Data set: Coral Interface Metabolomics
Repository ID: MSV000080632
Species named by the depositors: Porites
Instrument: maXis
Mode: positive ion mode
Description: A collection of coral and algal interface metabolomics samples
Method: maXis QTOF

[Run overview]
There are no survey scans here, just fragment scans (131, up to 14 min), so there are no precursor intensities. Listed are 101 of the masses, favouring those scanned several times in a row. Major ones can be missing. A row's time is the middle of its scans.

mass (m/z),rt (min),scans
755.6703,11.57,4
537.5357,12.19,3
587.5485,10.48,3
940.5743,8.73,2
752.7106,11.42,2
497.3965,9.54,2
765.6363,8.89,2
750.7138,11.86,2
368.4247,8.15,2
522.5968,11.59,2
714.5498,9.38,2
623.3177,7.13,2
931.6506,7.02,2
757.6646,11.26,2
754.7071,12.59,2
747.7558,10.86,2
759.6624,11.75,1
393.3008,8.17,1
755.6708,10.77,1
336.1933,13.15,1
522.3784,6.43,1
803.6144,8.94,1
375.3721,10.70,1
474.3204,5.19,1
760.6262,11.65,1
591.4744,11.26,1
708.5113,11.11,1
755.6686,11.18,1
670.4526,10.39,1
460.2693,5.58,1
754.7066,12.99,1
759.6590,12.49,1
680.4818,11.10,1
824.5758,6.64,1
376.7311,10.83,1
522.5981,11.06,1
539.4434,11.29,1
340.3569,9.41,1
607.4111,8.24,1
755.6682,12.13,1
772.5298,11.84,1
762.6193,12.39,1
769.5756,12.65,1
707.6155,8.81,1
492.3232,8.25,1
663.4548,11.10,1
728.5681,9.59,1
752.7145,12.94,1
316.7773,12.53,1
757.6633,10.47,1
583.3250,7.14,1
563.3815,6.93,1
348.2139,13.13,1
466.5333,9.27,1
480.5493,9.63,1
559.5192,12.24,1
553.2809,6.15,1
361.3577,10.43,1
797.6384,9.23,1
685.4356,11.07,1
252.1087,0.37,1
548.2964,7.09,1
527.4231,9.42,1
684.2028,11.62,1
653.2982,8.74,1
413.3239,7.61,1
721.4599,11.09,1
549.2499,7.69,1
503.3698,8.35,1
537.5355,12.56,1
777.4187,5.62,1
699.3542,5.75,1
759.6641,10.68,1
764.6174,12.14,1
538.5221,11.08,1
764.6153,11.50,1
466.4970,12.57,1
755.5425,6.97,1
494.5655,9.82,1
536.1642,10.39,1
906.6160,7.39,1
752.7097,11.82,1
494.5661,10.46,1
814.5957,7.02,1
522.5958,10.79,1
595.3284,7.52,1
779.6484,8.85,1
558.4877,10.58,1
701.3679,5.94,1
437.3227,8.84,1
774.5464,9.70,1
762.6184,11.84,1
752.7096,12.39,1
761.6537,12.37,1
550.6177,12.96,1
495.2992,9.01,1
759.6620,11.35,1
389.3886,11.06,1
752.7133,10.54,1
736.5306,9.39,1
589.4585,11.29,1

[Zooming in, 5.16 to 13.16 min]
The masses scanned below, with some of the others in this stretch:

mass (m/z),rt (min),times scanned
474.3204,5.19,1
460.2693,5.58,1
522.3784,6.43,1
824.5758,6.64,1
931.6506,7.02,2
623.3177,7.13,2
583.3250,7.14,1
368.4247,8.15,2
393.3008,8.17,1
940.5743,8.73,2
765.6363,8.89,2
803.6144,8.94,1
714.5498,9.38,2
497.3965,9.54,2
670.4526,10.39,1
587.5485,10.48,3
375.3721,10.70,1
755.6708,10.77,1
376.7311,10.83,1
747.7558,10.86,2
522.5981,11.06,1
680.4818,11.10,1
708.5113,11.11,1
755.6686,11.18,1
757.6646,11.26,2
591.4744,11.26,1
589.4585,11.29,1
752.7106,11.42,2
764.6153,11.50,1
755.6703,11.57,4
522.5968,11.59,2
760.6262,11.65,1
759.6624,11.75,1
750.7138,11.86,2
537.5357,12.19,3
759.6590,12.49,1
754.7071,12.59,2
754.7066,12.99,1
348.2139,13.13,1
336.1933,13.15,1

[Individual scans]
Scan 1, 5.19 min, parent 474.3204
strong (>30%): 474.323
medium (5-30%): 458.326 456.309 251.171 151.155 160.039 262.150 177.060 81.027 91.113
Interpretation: Tentative composition C28H44NO5+. Much of the strong signal is not assigned to this ion.

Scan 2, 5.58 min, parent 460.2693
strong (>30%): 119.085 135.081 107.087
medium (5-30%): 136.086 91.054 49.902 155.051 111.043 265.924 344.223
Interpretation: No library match. No confident formula. Fragments with one fitting formula: 135.081 C9H11O+, 91.054 C7H7+.

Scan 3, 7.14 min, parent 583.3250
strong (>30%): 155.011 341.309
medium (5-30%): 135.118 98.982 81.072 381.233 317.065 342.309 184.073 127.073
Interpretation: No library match. No confident formula. Fragments with one fitting formula: 135.118 C10H15+.

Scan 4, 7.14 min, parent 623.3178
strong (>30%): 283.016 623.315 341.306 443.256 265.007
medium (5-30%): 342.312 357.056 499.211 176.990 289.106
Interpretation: Tentative composition C27H53NaO12P+. A better scan would help confirm this.

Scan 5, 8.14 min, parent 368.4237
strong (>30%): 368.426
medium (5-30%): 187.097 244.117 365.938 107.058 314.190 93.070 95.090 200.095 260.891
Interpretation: Tentative composition C25H54N+. A better scan would help confirm this.

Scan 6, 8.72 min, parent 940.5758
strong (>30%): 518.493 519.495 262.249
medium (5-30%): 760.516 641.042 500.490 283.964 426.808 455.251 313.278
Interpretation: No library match. No confident formula. Neutral losses: C6H12O6 to 760.516.

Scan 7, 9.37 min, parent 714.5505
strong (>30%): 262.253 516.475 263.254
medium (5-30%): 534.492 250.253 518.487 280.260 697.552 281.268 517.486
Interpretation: Probably HexCer 34:2;O3, C40H75NO9, as [M+H]+. (p = 0.75).
Assigned peaks: 250.253: C17H32N+; 262.253: C18H32N+; 517.486: C34H63NO2+•; 518.487: C38H62+•; 697.552: C40H75NO8+•

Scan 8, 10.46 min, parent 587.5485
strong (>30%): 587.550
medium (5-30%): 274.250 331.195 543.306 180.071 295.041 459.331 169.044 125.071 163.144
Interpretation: Tentative composition C36H72N2NaO2+. Another ion of the same compound would help confirm this.

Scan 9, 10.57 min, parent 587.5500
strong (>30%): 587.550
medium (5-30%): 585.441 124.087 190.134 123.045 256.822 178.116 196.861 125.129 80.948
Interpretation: Tentative composition C36H72N2NaO2+. Another ion of the same compound would help confirm this.

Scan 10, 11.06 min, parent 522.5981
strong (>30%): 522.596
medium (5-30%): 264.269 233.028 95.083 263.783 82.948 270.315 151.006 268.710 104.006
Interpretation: Tentative composition C36H76N+. A better scan would help confirm this.

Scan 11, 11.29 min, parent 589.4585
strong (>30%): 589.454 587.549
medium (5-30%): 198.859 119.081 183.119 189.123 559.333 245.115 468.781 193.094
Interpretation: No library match. No confident formula. Fragments with one fitting formula: 119.081 C4H11N2O2+.

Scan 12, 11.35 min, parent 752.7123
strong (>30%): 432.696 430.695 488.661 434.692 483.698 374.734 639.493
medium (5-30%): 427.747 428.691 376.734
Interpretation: Tentative composition C47H94NO5+. Much of the strong signal is not assigned to this ion.

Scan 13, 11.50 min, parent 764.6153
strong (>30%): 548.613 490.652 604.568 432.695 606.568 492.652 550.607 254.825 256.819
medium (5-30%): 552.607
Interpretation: Tentative composition C42H87NO8P+. Much of the strong signal is not assigned to this ion.

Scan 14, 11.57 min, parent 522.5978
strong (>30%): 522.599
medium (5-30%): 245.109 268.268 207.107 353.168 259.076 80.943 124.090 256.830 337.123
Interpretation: Tentative composition C36H76N+. A better scan would help confirm this.

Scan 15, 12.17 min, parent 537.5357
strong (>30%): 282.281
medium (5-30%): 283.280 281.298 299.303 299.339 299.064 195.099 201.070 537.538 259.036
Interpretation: Tentative composition C34H69N2O2+. A better scan would help confirm this.

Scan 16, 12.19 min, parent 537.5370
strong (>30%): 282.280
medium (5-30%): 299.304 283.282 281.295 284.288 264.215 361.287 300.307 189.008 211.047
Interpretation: Ion C34H69N2O2+, likely [M+H]+ of C34H68N2O2; structure open. A better scan would help confirm this. (p = 0.71).
Ranked candidates for C34H68N2O2 [M+H]+: N-[2-(hexadecanoylamino)ethyl]hexadecanamide, CCCCCCCCCCCCCCCC(=O)NCCNC(=O)CCCCCCCCCCCCCCC, p=0.22; 2-hexyl-N-[2-(2-hexyldecanoylamino)ethyl]decanamide, CCCCCCCCC(CCCCCC)C(=O)NCCNC(=O)C(CCCCCC)CCCCCCCC, p=0.03; other, p=0.75
Assigned peaks: 281.295: C18H37N2+; 282.280: C18H36NO+

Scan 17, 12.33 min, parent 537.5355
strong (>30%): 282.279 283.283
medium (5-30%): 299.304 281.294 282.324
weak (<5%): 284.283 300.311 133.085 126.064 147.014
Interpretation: Ion C34H69N2O2+, likely [M+H]+ of C34H68N2O2; structure open. A better scan would help confirm this. (p = 0.74).
Ranked candidates for C34H68N2O2 [M+H]+: N-[2-(hexadecanoylamino)ethyl]hexadecanamide, CCCCCCCCCCCCCCCC(=O)NCCNC(=O)CCCCCCCCCCCCCCC, p=0.26; 2-hexyl-N-[2-(2-hexyldecanoylamino)ethyl]decanamide, CCCCCCCCC(CCCCCC)C(=O)NCCNC(=O)C(CCCCCC)CCCCCCCC, p=0.04; other, p=0.70
Assigned peaks: 281.294: C18H37N2+; 282.279: C18H36NO+

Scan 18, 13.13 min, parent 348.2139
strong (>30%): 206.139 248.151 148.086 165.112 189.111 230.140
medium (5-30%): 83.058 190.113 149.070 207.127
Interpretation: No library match. No confident formula.

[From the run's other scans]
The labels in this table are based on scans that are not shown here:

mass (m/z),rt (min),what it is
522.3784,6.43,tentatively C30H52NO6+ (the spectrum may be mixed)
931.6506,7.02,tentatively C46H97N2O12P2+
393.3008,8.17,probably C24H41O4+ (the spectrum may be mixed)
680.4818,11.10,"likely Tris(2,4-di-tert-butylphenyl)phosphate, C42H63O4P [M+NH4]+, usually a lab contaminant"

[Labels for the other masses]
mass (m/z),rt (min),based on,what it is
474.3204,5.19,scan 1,tentatively C28H44NO5+ (the spectrum may be mixed)
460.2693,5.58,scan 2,unassigned
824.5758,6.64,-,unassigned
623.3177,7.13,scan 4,tentatively C27H53NaO12P+
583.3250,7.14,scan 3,unassigned
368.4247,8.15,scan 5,tentatively C25H54N+
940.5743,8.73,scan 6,unassigned
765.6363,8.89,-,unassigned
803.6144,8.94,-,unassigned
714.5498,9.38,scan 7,"likely HexCer 34:2;O3, C40H75NO9 [M+H]+"
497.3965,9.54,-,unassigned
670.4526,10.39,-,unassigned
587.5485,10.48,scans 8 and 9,tentatively C36H72N2NaO2+
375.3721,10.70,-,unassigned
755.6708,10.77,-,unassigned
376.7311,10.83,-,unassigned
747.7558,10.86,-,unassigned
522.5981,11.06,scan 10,tentatively C36H76N+
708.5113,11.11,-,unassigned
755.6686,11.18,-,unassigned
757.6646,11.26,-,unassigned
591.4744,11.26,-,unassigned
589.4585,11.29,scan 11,unassigned
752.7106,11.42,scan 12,tentatively C47H94NO5+ (the spectrum may be mixed)
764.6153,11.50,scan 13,tentatively C42H87NO8P+ (the spectrum may be mixed)
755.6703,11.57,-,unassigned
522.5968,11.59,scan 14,tentatively C36H76N+
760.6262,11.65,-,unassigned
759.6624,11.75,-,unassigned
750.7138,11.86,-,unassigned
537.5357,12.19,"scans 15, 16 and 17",probably C34H68N2O2 [M+H]+
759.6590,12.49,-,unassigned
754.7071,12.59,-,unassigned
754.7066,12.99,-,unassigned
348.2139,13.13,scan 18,unassigned
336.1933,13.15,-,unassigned